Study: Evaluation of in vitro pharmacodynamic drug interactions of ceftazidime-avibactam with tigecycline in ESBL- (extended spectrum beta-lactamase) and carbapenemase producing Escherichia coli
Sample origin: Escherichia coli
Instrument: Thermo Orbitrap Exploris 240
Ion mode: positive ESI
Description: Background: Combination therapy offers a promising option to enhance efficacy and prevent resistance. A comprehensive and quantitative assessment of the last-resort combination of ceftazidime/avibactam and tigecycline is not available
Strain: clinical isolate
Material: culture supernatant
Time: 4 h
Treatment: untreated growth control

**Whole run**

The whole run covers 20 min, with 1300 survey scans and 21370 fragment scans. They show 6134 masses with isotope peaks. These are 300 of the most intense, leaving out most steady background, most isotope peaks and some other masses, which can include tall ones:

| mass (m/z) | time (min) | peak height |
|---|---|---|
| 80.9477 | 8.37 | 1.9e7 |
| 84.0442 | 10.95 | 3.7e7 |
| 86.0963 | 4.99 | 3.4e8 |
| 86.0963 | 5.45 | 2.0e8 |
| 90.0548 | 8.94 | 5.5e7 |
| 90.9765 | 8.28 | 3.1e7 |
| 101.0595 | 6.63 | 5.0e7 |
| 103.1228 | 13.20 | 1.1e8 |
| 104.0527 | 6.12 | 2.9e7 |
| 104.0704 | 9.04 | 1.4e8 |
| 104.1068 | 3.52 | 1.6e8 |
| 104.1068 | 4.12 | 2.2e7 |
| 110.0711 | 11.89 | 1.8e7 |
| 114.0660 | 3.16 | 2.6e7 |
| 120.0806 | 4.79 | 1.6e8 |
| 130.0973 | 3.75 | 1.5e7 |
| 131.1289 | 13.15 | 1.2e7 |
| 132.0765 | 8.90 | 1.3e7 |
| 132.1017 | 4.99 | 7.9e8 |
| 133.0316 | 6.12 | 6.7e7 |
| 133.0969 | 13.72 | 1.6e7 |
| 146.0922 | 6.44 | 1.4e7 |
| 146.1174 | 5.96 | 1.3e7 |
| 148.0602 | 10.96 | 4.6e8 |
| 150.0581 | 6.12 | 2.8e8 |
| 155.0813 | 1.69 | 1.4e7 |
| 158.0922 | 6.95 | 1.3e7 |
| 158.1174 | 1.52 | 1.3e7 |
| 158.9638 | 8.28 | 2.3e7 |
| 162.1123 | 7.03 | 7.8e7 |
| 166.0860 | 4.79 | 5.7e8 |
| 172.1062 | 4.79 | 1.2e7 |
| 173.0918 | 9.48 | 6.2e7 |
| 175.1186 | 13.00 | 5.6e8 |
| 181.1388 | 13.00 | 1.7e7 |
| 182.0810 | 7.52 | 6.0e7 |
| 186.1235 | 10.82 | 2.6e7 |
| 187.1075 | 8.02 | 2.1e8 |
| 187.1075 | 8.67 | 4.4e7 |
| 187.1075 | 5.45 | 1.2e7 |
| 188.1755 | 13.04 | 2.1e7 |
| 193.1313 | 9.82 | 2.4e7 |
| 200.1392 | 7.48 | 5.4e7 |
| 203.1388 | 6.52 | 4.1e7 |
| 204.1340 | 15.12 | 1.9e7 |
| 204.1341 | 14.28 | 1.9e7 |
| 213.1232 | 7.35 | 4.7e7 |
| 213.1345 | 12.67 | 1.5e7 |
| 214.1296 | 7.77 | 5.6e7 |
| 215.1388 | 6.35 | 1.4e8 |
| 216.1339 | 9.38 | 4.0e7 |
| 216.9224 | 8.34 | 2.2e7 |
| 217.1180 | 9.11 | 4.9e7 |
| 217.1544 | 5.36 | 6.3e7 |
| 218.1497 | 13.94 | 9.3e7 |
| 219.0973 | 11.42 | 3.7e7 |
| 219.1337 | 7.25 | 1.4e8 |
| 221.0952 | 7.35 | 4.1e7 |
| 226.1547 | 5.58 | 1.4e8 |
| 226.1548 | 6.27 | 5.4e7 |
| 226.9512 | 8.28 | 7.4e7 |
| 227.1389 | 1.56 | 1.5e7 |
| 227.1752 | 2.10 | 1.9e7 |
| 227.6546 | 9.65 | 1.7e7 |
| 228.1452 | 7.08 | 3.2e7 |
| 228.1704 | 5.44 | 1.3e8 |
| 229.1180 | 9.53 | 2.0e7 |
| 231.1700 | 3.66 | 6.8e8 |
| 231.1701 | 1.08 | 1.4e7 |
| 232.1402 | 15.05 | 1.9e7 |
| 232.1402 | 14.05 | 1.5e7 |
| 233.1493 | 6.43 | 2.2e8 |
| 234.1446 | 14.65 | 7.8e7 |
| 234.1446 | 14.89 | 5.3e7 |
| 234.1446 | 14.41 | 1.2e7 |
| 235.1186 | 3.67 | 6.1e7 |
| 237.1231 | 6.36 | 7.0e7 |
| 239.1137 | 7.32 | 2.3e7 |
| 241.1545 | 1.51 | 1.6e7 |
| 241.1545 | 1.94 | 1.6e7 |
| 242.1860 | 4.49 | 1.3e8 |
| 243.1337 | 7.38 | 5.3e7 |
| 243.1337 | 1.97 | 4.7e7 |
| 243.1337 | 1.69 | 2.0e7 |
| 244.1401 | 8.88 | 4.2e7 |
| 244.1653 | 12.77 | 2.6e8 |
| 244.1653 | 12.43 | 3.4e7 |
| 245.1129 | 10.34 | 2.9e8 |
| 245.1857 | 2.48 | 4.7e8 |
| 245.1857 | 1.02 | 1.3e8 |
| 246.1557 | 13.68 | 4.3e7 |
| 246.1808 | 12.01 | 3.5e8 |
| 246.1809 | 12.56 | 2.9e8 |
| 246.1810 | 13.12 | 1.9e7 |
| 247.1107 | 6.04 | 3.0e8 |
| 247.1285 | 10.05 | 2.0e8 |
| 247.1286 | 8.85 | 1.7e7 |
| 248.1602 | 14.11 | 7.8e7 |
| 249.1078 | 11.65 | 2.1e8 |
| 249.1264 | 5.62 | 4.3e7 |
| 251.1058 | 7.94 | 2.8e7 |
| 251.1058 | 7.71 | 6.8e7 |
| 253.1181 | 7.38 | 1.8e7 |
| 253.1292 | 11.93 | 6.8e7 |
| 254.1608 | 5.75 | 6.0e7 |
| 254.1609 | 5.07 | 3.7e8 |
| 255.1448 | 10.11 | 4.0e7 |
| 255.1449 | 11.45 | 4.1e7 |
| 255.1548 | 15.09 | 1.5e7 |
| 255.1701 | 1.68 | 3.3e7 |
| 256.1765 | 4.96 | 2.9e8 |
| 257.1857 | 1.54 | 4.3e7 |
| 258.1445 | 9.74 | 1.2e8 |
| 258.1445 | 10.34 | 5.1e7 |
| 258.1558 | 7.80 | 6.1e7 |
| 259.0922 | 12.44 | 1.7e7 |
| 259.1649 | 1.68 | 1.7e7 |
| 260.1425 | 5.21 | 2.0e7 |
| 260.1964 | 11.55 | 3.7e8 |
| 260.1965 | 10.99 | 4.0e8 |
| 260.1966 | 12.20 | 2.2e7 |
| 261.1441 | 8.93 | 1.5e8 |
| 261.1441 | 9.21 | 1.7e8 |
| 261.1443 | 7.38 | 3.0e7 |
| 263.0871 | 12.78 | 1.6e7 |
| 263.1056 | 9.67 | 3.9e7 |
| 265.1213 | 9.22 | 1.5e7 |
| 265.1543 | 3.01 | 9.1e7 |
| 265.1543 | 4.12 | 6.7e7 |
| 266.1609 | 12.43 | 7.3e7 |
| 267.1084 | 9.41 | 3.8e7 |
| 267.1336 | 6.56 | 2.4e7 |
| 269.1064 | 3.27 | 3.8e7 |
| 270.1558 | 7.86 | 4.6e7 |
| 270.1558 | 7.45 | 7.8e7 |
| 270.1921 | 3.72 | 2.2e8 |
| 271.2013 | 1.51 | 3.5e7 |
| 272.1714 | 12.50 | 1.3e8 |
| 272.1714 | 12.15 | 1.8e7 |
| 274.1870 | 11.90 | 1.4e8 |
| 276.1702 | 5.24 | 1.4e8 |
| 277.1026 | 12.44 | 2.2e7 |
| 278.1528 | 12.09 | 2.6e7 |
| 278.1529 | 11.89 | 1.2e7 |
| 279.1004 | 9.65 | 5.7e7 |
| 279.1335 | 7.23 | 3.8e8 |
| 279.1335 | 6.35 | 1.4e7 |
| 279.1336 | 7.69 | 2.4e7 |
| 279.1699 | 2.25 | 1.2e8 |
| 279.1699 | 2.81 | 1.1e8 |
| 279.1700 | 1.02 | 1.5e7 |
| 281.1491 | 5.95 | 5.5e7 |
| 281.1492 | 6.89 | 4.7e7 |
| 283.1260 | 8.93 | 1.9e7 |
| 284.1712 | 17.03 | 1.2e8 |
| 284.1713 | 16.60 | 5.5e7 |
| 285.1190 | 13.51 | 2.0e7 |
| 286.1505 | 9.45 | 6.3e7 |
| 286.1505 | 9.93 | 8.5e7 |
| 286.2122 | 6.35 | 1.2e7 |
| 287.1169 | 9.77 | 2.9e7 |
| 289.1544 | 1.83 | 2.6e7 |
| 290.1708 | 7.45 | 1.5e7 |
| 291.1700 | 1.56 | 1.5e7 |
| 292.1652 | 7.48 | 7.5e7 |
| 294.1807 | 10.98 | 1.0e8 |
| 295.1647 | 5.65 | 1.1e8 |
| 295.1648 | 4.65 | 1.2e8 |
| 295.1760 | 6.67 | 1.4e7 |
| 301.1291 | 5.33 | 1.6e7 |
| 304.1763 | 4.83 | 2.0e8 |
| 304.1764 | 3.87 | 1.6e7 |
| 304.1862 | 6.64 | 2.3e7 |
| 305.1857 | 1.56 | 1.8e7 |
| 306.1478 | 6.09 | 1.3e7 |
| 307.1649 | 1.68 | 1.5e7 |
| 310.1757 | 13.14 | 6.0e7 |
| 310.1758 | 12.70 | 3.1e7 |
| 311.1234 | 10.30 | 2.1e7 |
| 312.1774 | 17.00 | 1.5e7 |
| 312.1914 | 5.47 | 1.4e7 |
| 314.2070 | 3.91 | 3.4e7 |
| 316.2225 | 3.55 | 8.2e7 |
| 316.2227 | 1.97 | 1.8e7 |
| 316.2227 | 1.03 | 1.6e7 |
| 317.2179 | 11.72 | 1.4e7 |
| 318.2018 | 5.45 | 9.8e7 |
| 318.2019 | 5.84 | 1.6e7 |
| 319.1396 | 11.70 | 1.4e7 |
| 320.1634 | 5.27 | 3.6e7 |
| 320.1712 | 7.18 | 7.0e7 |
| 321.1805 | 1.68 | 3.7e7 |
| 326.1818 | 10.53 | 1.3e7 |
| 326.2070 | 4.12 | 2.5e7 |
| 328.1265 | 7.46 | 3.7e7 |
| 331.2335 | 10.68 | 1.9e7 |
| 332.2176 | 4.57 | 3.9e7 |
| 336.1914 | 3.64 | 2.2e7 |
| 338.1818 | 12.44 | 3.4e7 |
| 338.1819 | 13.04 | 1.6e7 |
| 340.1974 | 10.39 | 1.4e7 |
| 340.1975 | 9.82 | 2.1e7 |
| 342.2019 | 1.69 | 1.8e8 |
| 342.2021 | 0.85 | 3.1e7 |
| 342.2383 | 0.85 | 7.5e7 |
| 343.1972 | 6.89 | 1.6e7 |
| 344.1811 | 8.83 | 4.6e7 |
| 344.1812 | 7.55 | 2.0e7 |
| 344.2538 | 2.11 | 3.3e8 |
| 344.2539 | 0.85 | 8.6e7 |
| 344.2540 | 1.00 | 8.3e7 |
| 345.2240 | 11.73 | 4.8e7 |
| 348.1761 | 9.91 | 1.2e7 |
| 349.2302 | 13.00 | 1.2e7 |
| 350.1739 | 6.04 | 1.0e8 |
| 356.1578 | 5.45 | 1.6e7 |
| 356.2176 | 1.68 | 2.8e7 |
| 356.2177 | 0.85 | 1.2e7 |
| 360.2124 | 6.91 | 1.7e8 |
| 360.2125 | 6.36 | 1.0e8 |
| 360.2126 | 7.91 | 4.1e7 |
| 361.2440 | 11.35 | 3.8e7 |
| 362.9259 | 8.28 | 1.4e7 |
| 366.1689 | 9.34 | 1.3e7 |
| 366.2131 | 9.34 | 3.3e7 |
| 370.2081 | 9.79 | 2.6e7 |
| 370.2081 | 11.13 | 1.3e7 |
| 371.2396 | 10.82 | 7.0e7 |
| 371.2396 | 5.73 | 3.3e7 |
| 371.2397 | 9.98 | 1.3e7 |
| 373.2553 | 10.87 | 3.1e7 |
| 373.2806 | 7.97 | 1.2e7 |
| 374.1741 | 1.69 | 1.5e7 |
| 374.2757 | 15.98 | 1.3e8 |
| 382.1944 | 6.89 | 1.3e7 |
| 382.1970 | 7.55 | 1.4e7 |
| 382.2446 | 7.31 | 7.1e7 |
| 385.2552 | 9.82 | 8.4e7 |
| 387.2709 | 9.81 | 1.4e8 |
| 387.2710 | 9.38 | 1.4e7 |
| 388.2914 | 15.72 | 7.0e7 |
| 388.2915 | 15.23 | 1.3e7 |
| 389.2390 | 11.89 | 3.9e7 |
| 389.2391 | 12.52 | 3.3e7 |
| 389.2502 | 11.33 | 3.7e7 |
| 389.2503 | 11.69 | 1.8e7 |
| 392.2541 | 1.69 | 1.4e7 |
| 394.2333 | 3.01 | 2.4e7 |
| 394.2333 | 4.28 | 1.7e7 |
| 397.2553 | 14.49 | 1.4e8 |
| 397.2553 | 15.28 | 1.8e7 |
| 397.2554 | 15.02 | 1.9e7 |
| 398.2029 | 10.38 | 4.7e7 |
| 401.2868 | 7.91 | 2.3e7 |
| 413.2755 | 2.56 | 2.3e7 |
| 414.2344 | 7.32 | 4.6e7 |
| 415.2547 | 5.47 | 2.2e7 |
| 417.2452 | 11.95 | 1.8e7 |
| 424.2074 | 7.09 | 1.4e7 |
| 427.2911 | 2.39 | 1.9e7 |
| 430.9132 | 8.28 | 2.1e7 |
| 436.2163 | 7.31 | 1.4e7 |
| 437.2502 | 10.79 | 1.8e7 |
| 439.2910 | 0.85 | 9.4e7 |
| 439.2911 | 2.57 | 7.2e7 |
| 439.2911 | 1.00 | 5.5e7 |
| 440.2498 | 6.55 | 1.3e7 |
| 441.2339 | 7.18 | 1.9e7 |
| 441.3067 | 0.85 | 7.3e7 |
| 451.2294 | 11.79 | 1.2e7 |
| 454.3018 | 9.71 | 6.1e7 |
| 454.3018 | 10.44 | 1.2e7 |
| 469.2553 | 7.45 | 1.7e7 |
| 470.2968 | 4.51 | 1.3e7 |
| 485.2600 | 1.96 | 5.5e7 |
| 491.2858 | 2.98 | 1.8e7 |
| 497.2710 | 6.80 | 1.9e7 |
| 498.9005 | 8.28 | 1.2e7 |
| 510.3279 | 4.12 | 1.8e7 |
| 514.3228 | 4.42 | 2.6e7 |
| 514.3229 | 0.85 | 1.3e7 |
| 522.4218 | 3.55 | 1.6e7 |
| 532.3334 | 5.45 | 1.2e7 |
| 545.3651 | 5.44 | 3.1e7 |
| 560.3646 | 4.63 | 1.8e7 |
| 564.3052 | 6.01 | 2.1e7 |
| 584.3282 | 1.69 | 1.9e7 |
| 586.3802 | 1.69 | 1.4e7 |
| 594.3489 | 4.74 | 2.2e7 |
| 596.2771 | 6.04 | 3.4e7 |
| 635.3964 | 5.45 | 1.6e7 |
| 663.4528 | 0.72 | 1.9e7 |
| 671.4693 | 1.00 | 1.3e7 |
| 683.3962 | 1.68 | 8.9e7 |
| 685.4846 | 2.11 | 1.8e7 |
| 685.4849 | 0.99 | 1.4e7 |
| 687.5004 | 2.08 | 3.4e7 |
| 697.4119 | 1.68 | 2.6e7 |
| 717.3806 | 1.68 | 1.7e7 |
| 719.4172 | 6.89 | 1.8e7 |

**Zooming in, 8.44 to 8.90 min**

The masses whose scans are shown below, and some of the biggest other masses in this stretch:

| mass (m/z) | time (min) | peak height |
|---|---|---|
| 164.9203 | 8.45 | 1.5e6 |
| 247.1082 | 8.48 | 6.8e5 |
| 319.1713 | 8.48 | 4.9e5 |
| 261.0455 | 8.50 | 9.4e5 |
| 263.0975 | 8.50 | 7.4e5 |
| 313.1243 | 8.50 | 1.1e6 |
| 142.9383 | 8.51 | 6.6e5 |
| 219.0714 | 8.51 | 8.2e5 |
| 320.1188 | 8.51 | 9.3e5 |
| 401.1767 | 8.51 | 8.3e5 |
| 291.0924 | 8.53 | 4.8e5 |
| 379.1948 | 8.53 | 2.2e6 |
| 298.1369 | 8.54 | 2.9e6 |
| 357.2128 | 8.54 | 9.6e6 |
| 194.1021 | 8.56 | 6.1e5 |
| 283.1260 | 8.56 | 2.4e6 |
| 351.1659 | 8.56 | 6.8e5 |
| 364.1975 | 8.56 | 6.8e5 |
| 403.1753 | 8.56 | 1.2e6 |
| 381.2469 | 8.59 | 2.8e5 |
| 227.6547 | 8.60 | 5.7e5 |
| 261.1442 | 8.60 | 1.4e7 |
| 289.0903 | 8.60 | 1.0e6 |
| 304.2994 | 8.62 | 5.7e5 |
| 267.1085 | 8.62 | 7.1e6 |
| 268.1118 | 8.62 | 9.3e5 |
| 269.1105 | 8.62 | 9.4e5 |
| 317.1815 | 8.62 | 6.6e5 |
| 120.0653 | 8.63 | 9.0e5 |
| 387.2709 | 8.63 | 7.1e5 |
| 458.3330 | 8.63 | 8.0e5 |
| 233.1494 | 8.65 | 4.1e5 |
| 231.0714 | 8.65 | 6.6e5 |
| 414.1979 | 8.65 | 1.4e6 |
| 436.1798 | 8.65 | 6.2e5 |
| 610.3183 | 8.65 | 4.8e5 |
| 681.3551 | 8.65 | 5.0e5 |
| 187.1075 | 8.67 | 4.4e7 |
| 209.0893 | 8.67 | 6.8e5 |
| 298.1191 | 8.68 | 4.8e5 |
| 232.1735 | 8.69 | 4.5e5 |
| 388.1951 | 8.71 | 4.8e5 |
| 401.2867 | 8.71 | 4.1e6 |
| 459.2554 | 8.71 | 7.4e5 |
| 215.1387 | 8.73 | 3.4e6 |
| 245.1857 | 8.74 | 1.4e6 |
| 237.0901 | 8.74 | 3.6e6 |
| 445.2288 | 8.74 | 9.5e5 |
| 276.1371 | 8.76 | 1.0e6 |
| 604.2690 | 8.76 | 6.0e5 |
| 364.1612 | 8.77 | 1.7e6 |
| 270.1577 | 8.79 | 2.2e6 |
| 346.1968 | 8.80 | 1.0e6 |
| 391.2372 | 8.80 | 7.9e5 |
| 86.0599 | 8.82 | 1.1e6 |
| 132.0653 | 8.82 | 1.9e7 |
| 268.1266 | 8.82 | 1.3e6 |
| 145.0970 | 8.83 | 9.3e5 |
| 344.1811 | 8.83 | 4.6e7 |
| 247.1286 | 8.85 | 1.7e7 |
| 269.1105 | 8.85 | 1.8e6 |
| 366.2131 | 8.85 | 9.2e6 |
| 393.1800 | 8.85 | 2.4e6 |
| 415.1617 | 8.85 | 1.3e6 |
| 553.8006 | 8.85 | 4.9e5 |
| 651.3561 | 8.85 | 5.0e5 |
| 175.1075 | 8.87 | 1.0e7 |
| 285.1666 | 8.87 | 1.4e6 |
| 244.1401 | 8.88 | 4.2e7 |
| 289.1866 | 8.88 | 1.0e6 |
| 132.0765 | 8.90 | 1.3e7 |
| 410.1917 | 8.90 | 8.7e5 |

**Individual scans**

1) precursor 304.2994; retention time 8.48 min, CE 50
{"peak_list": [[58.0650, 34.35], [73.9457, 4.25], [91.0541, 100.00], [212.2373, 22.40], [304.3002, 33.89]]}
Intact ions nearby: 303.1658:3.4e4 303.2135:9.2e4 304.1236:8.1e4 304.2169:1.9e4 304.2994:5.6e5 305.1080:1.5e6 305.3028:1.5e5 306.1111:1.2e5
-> [M]+ of C21H38N: Benzododecinium, CCCCCCCCCCCC[N+](C)(C)Cc1ccccc1, or an isomer much like it. (p = 0.96). Likely class: Benzene and substituted derivatives.
Annotated peaks: 304.3002 C21H38N+ precursor; 212.2373 C14H30N+; 91.0541 C7H7+; 58.0650 C3H8N+

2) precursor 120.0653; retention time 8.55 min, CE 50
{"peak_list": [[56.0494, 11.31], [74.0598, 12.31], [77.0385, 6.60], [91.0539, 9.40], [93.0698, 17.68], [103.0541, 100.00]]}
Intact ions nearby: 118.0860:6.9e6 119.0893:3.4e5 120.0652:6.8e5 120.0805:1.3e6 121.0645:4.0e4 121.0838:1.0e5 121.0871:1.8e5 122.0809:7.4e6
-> The ion is C4H10NO3+. The spectrum may be mixed.

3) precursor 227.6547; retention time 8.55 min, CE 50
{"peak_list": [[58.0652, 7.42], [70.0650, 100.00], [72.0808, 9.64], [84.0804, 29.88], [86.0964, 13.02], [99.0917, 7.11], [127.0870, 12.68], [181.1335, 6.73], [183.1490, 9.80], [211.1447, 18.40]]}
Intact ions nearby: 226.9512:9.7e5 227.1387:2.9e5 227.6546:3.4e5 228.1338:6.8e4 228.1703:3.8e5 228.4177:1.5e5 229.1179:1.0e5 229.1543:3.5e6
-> Unassigned.

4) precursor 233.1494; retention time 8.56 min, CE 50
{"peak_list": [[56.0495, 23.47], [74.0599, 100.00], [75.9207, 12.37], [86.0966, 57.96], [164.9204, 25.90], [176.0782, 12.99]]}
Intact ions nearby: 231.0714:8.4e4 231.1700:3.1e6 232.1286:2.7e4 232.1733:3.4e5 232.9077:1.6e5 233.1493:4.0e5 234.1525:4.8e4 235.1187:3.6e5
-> Likely formula C10H20N2O4 ([M+H]+, ion C10H21N2O4+). (p = 0.97). Likely class: Carboxylic acids and derivatives.
Annotated peaks: 86.0966 C5H12N+; 74.0599 C3H8NO+; 56.0495 C3H6N+
Candidates for C10H20N2O4 [M+H]+, with the chance of each: Threonylleucine, CC(C)CC(NC(=O)C(N)C(C)O)C(=O)O, p=11%; Thr-Ile, CCC(C)C(NC(=O)C(N)C(C)O)C(=O)O, p=5%; something else, p=84%

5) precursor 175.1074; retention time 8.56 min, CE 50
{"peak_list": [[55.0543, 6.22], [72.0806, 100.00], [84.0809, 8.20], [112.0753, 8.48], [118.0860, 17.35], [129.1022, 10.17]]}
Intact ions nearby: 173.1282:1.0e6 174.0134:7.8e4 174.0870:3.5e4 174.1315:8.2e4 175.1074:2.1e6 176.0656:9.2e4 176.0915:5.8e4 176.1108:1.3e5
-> [M+H]+ of C7H14N2O3; a weak lead is Gly-Val, CC(C)C(NC(=O)CN)C(=O)O or something close to it. (p = 0.57). Likely class: Carboxylic acids and derivatives.
Annotated peaks: 129.1022 C6H13N2O+; 118.0860 C5H12NO2+; 112.0753 C6H10NO+; 84.0809 C5H10N+; 72.0806 C4H10N+; 55.0543 C4H7+

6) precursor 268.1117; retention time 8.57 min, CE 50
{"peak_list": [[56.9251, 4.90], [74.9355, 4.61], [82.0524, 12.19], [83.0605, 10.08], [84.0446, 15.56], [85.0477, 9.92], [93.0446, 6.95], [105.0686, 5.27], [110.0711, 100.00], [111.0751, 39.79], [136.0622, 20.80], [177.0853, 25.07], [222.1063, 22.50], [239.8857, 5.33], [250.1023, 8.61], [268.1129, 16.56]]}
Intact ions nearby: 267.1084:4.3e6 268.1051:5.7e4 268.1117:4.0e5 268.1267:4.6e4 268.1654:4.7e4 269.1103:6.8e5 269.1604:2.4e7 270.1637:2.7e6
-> [M+H]+ of C11H14N4O4; a weak lead is O=C1CCC(C(=O)NC(Cc2cnc[nH]2)C(=O)O)N1 or something close to it. (p = 0.57) Likely class: Carboxylic acids and derivatives. What was isolated is the M+1 isotope of that ion.

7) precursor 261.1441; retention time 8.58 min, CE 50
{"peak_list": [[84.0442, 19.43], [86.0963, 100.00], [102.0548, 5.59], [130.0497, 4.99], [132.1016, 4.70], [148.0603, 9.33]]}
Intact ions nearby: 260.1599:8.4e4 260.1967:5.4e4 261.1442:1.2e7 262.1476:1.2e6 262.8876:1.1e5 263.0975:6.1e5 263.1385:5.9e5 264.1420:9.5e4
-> Likely Leu-Glu, CC(C)CC(N)C(=O)NC(CCC(=O)O)C(=O)O or a close isomer (C11H20N2O5, [M+H]+). (p = 0.88). Likely class: Carboxylic acids and derivatives.
Annotated peaks: 148.0603 C5H10NO4+; 132.1016 C6H14NO2+; 130.0497 C5H8NO3+; 102.0548 C4H8NO2+; 86.0963 C5H12N+; 84.0442 C4H6NO+

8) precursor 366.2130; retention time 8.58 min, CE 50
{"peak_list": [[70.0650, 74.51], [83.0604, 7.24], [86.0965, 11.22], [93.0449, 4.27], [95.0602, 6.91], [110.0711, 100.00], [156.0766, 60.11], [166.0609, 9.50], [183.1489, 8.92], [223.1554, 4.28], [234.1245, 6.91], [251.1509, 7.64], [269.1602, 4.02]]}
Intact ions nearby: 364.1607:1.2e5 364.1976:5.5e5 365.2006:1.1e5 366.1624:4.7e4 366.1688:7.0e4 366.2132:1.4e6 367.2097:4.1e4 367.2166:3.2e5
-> Likely formula C17H27N5O4 ([M+H]+, ion C17H28N5O4+). (p = 0.97).
Annotated peaks: 269.1602 C12H21N4O3+; 223.1554 C11H19N4O+; 183.1489 C10H19N2O+; 166.0609 C7H8N3O2+; 156.0766 C6H10N3O2+; 110.0711 C5H8N3+; 95.0602 C5H7N2+; 93.0449 C5H5N2+; 86.0965 C5H12N+; 83.0604 C4H7N2+; 70.0650 C4H8N+
Candidates for C17H27N5O4 [M+H]+, with the chance of each: CC(C)CC(NC(=O)C(Cc1cnc[nH]1)NC(=O)C1CCCN1)C(=O)O, p=29%; CCC(C)C(NC(=O)C(Cc1cnc[nH]1)NC(=O)C1CCCN1)C(=O)O, p=14%; something else, p=57%

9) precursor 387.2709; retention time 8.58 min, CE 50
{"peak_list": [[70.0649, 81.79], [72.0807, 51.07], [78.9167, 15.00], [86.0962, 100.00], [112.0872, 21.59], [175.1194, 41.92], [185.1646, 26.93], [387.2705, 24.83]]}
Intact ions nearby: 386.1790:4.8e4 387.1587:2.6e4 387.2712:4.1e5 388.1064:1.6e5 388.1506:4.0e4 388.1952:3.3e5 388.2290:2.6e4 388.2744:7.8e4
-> [M+H]+ of C17H34N6O4; a weak lead is VIR, CCC(C)C(NC(=O)C(N)C(C)C)C(=O)NC(CCCN=C(N)N)C(=O)O or something close to it. (p = 0.52). Likely class: Polypeptides.
Annotated peaks: 387.2705 C17H35N6O4+ precursor; 185.1646 C10H21N2O+; 175.1194 C6H15N4O2+; 112.0872 C5H10N3+; 86.0962 C5H12N+; 72.0807 C4H10N+; 70.0649 C4H8N+
Candidates for C17H34N6O4 [M+H]+, with the chance of each: VIR, CCC(C)C(NC(=O)C(N)C(C)C)C(=O)NC(CCCN=C(N)N)C(=O)O, p=18%; valylleucylarginine, CC(C)CC(NC(=O)C(N)C(C)C)C(=O)NC(CCCN=C(N)N)C(=O)O, p=10%; something else, p=72%

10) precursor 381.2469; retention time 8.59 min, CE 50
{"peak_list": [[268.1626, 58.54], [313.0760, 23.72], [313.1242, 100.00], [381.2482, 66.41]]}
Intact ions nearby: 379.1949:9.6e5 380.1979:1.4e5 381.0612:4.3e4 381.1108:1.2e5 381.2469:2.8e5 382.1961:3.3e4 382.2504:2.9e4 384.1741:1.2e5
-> Tentative composition C17H34N4NaO4+. This scan alone may not settle the call.

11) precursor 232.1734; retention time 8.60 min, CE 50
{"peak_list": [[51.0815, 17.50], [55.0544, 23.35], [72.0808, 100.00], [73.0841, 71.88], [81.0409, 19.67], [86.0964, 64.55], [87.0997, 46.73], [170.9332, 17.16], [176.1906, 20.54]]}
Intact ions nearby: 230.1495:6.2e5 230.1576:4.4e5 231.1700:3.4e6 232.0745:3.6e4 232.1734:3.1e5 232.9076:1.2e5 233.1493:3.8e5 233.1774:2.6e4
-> The ion is C11H23N2O3+. What was isolated is the M+1 isotope of that ion.

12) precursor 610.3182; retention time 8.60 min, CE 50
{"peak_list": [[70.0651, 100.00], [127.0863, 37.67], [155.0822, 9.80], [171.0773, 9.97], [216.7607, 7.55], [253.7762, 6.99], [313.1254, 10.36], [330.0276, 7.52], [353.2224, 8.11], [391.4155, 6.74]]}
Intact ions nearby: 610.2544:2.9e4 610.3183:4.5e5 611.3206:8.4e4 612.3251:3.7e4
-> Tentative composition C27H44N7O9+. (p = 0.58).
Annotated peaks: 353.2224 C22H29N2O2+; 313.1254 C11H17N6O5+; 155.0822 C7H11N2O2+; 127.0863 C6H11N2O+; 70.0651 C4H8N+

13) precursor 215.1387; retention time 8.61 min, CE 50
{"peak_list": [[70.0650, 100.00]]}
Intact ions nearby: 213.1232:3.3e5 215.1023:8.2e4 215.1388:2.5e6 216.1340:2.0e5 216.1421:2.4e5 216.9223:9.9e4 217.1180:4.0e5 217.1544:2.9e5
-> Likely H-Pro-Val-OH, CC(C)C(NC(=O)C1CCCN1)C(=O)O or a close isomer (C10H18N2O3, [M+H]+). (p = 0.78). Likely class: Carboxylic acids and derivatives.
Annotated peaks: 70.0650 C4H8N+

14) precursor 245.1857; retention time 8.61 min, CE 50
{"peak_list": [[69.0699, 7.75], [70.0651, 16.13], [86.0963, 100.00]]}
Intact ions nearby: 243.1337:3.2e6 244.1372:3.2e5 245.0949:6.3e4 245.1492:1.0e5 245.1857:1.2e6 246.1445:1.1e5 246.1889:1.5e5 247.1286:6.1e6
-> [M+H]+ of C12H24N2O3; a weak lead is H-Leu-Ile-OH, CCC(C)C(NC(=O)C(N)CC(C)C)C(=O)O or something close to it. (p = 0.58). Likely class: Carboxylic acids and derivatives.
Annotated peaks: 86.0963 C5H12N+; 70.0651 C4H8N+; 69.0699 C5H9+

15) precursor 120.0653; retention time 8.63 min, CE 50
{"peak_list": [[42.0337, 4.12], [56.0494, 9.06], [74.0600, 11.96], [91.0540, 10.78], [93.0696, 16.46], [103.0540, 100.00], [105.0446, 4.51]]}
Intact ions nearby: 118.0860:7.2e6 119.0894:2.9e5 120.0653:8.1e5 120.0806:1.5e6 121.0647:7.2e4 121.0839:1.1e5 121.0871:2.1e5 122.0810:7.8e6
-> The ion is C4H10NO3+. The spectrum may be mixed.

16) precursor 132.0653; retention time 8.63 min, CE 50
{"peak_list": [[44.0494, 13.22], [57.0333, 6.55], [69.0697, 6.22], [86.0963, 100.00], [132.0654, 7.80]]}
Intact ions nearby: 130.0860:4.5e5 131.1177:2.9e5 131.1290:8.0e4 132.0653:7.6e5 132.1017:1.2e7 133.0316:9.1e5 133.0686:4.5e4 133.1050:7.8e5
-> The ion is C5H10NO3+. Much of the strong signal is not assigned to this ion. The spectrum may be mixed.

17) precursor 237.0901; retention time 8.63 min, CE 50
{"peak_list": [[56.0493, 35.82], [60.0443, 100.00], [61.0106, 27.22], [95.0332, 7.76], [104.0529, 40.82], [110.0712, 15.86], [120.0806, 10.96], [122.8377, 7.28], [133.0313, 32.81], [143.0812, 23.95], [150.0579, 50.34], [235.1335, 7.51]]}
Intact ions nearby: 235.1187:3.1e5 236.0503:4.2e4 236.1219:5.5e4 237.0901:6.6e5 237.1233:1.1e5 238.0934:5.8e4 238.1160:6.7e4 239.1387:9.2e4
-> [M+H]+ of C8H16N2O4S; a weak lead is Serylmethionine, CSCCC(NC(=O)C(N)CO)C(=O)O or something close to it. (p = 0.64). Likely class: Carboxylic acids and derivatives.
Annotated peaks: 150.0579 C5H12NO2S+; 143.0812 C6H11N2O2+; 133.0313 C5H9O2S+; 120.0806 C8H10N+; 104.0529 C4H10NS+; 95.0332 C2H7O4+; 61.0106 C2H5S+; 60.0443 C2H6NO+; 56.0493 C3H6N+

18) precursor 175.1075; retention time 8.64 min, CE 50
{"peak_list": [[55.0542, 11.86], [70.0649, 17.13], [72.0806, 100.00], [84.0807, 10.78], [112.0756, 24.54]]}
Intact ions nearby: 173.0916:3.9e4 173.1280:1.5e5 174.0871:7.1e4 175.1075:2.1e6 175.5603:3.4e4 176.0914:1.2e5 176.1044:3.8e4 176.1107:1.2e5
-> [M+H]+ of C7H14N2O3; a weak lead is Gly-Val, CC(C)C(NC(=O)CN)C(=O)O or something close to it. (p = 0.55). Likely class: Carboxylic acids and derivatives.
Annotated peaks: 112.0756 C6H10NO+; 84.0807 C5H10N+; 72.0806 C4H10N+; 70.0649 C4H8N+; 55.0542 C4H7+

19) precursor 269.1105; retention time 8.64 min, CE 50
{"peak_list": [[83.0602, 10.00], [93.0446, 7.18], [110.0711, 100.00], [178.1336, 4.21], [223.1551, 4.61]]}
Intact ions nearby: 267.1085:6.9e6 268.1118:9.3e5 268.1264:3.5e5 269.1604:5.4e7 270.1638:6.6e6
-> The ion is C10H18N2NaO5+. Another ion of the same compound would help confirm this. The spectrum may be mixed.

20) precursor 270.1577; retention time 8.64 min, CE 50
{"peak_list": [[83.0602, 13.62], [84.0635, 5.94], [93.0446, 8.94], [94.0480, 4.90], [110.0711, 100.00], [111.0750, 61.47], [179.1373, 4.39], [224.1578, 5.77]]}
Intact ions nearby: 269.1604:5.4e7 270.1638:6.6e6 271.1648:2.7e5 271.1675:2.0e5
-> By mass alone: 110.0711 C5H8N3+, 93.0446 C5H5N2+, 83.0602 C4H7N2+. Possible markers: 110.0711 (histidine immonium). The spectrum may be mixed.

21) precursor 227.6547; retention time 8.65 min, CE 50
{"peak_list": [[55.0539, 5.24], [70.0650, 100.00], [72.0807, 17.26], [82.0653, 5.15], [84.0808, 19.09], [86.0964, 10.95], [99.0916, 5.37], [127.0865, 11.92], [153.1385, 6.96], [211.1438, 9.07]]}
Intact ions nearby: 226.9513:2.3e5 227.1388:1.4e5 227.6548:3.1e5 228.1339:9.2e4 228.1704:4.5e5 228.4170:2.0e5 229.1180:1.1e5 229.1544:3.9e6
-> Unknown.

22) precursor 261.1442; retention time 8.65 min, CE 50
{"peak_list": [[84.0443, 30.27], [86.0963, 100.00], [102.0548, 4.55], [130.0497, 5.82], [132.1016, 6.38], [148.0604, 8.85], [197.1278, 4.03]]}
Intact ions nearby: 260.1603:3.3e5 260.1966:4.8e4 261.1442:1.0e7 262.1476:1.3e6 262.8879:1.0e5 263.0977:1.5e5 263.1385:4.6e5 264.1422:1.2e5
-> Likely Leu-Glu, CC(C)CC(N)C(=O)NC(CCC(=O)O)C(=O)O or a close isomer (C11H20N2O5, [M+H]+). (p = 0.88).
Annotated peaks: 197.1278 C10H17N2O2+; 148.0604 C5H10NO4+; 132.1016 C6H14NO2+; 130.0497 C5H8NO3+; 102.0548 C4H8NO2+; 86.0963 C5H12N+; 84.0443 C4H6NO+

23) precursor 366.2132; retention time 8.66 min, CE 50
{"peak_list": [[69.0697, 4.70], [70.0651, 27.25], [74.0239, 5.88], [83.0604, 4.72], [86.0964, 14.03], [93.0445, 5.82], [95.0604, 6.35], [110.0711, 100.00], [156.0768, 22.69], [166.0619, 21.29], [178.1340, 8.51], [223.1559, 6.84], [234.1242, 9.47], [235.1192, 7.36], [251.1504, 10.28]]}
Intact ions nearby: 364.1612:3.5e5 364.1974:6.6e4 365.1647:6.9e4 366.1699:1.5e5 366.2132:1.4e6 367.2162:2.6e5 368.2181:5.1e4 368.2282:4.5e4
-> Likely formula C17H27N5O4 ([M+H]+, ion C17H28N5O4+). (p = 0.97).
Annotated peaks: 251.1504 C12H19N4O2+; 235.1192 C11H15N4O2+; 234.1242 C12H16N3O2+; 223.1559 C11H19N4O+; 178.1340 C10H16N3+; 156.0768 C6H10N3O2+; 110.0711 C5H8N3+; 95.0604 C5H7N2+; 93.0445 C5H5N2+; 86.0964 C5H12N+; 83.0604 C4H7N2+; 74.0239 C2H4NO2+; 70.0651 C4H8N+; 69.0697 C5H9+
Candidates for C17H27N5O4 [M+H]+, with the chance of each: CC(C)CC(NC(=O)C(Cc1cnc[nH]1)NC(=O)C1CCCN1)C(=O)O, p=29%; CCC(C)C(NC(=O)C(Cc1cnc[nH]1)NC(=O)C1CCCN1)C(=O)O, p=14%; something else, p=57%

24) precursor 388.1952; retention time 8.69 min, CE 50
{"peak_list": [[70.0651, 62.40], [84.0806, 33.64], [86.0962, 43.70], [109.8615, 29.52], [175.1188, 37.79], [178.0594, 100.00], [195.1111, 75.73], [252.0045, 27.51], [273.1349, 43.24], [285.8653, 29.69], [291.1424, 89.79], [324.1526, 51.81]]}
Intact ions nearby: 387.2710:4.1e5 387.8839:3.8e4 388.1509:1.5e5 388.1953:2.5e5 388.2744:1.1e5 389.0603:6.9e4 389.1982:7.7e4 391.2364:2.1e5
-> Likely formula C17H27N5O4 ([M+Na]+, ion C17H27N5NaO4+). (p = 0.92).
Annotated peaks: 291.1424 C12H20N4NaO3+; 273.1349 C14H17N4O2+; 178.0594 C6H9N3NaO2+; 175.1188 C6H15N4O2+; 86.0962 C5H12N+; 84.0806 C5H10N+; 70.0651 C4H8N+
Candidates for C17H27N5O4 [M+Na]+, with the chance of each: CCC(C)C(N)C(=O)NC(Cc1cnc[nH]1)C(=O)N1CCCC1C(=O)O, p=16%; CC(C)CC(N)C(=O)NC(Cc1cnc[nH]1)C(=O)N1CCCC1C(=O)O, p=6%; something else, p=78%

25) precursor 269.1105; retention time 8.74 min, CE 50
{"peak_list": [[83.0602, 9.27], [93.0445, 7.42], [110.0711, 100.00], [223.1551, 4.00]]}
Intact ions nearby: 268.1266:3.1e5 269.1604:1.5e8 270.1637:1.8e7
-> Likely formula C10H18N2O5 ([M+Na]+, ion C10H18N2NaO5+). Another ion of the same compound would help confirm this. (p = 0.92).
Annotated peaks: 93.0445 C5H5N2+; 83.0602 C4H7N2+

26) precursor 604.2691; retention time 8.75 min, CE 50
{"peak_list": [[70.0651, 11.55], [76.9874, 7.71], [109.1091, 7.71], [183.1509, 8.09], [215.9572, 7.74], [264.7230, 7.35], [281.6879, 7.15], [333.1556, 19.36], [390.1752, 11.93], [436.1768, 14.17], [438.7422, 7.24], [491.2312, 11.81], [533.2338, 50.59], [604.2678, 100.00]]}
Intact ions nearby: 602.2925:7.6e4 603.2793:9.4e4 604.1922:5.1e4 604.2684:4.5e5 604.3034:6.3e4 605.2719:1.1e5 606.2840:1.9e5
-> Likely formula C25H39N7O9 ([M+Na]+, ion C25H39N7NaO9+). (p = 0.92). Likely class: Polypeptides.
Annotated peaks: 604.2678 C25H39N7NaO9+ precursor; 436.1768 C12H27N7NaO9+; 333.1556 C16H21N4O4+; 70.0651 C4H8N+

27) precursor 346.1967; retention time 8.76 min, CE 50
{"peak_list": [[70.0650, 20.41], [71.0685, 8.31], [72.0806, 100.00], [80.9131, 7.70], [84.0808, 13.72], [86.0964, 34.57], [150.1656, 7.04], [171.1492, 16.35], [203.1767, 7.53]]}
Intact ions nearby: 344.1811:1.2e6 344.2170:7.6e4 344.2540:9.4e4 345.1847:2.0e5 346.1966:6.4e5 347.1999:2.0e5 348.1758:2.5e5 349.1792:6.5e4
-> Likely formula C15H27N3O6 ([M+H]+, ion C15H28N3O6+). (p = 0.84).
Annotated peaks: 171.1492 C9H19N2O+; 86.0964 C5H12N+; 84.0808 C5H10N+; 72.0806 C4H10N+; 70.0650 C4H8N+

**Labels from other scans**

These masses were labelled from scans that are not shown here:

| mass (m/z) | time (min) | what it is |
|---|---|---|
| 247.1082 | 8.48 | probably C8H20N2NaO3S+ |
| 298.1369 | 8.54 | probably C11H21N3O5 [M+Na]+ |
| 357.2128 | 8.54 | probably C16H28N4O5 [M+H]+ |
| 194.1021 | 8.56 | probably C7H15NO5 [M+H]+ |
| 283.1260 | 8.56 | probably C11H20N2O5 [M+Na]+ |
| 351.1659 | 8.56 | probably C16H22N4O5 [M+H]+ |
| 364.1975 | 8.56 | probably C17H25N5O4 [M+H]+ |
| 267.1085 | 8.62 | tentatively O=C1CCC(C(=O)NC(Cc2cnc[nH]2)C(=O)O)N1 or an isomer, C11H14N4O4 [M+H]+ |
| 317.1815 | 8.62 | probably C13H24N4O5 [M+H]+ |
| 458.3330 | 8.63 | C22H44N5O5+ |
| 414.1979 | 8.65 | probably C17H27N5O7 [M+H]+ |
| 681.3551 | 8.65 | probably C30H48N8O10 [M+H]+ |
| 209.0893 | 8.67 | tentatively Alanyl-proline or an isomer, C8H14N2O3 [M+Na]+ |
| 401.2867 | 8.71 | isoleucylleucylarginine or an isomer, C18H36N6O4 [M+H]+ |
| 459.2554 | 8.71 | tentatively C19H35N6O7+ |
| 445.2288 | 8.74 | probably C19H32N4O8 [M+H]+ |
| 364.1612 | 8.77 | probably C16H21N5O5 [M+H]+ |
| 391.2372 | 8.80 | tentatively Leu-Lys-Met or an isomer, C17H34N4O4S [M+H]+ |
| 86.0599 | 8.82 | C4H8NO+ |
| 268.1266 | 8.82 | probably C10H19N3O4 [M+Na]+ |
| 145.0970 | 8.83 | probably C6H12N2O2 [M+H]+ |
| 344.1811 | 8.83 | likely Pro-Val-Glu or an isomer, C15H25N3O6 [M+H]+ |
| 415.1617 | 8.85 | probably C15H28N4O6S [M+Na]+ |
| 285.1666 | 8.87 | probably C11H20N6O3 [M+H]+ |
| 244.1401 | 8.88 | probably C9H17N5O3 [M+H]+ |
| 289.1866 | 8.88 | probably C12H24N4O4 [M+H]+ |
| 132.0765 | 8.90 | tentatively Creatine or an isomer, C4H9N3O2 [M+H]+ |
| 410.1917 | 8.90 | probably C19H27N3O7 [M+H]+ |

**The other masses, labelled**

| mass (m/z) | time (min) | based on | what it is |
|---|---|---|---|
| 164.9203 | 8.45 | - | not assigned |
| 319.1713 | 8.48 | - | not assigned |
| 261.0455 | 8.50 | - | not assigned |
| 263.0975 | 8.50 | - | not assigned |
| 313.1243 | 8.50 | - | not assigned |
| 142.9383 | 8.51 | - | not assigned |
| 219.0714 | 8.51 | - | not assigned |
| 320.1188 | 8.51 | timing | probably [M+2Na-H]+ of the molecule that gives 298.1369 (C11H21N3O5) |
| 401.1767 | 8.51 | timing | probably [M+2Na-H]+ of the molecule that gives 357.2128 (C16H28N4O5) |
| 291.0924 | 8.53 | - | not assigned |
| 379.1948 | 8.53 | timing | probably [M+Na]+ of the molecule that gives 357.2128 (C16H28N4O5) |
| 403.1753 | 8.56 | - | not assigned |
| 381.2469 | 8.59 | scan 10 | tentatively C17H34N4NaO4+ |
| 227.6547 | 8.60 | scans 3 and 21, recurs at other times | not assigned (perhaps background, or a peak's tail) |
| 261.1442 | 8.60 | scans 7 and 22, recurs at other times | likely Leu-Glu or an isomer, C11H20N2O5 [M+H]+ (perhaps background, or a peak's tail) |
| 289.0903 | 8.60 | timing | probably [M+Na]+ of the molecule that gives 267.1085 (tentatively O=C1CCC(C(=O)NC(Cc2cnc[nH]2)C(=O)O)N1 or an isomer) |
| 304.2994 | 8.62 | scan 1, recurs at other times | Benzododecinium or an isomer, C21H38N [M]+, usually a lab contaminant (perhaps background, or a peak's tail) |
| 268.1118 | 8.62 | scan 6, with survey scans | probably an isotope peak of 267.1085 |
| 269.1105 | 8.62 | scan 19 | probably C10H18N2NaO5+ (the spectrum may be mixed) |
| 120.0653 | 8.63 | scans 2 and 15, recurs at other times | probably C4H10NO3+ (the spectrum may be mixed) (perhaps background, or a peak's tail) |
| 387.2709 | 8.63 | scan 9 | tentatively VIR or an isomer, C17H34N6O4 [M+H]+ |
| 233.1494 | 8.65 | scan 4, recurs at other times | probably C10H20N2O4 [M+H]+ (perhaps background, or a peak's tail) |
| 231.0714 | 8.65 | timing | probably [M+2Na-H]+ of the molecule that gives 209.0893 (tentatively Alanyl-proline or an isomer) |
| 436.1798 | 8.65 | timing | probably [M+Na]+ of the molecule that gives 414.1979 (C17H27N5O7) |
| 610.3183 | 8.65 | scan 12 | tentatively C27H44N7O9+ |
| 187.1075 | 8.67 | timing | probably [M+H]+ of the molecule that gives 209.0893 (tentatively Alanyl-proline or an isomer) |
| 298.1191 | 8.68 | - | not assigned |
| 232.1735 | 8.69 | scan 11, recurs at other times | perhaps an isotope peak of C11H23N2O3+ (perhaps background, or a peak's tail) |
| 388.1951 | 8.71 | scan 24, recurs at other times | probably C17H27N5O4 [M+Na]+ (perhaps background, or a peak's tail) |
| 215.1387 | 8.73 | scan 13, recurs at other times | likely H-Pro-Val-OH or an isomer, C10H18N2O3 [M+H]+ (perhaps background, or a peak's tail) |
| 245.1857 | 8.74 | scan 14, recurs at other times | tentatively H-Leu-Ile-OH or an isomer, C12H24N2O3 [M+H]+ (perhaps background, or a peak's tail) |
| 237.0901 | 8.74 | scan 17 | tentatively Serylmethionine or an isomer, C8H16N2O4S [M+H]+ |
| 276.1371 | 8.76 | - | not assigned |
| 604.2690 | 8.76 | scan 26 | probably C25H39N7O9 [M+Na]+ |
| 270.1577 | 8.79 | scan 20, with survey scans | probably an isotope peak of 269.1604 |
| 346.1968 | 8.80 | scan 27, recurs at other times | probably C15H27N3O6 [M+H]+ (perhaps background, or a peak's tail) |
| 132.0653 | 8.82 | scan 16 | probably C5H10NO3+ (the spectrum may be mixed) |
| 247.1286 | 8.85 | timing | probably [M+H]+ of the molecule that gives 269.1105 (C10H18N2O5) |
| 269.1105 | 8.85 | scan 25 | probably C10H18N2O5 [M+Na]+ |
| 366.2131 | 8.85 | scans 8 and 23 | probably C17H27N5O4 [M+H]+ |
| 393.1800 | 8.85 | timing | probably [M+H]+ of the molecule that gives 415.1617 (C15H28N4O6S) |
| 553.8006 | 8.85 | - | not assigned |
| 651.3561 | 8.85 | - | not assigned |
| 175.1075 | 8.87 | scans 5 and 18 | tentatively Gly-Val or an isomer, C7H14N2O3 [M+H]+ |

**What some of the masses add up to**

- At 8.54 min, 3 masses probably come from one molecule, C16H28N4O5: 357.2128 [M+H]+, 379.1948 [M+Na]+ and 401.1767 [M+2Na-H]+.
- At 8.54 min, 2 masses probably come from one molecule, C11H21N3O5: 298.1369 [M+Na]+ and 320.1188 [M+2Na-H]+.
- At 8.62 min, 2 masses probably come from one molecule, tentatively O=C1CCC(C(=O)NC(Cc2cnc[nH]2)C(=O)O)N1 or an isomer (C11H14N4O4): 267.1085 [M+H]+ and 289.0903 [M+Na]+.
- At 8.65 min, 2 masses probably come from one molecule, C17H27N5O7: 414.1979 [M+H]+ and 436.1798 [M+Na]+.
- At 8.67 min, 3 masses probably come from one molecule, tentatively Alanyl-proline or an isomer (C8H14N2O3): 209.0893 [M+Na]+, 187.1075 [M+H]+ and 231.0714 [M+2Na-H]+.
- At 8.85 min, 2 masses probably come from one molecule, C10H18N2O5: 269.1105 [M+Na]+ and 247.1286 [M+H]+.
- At 8.85 min, 2 masses probably come from one molecule, C15H28N4O6S: 415.1617 [M+Na]+ and 393.1800 [M+H]+.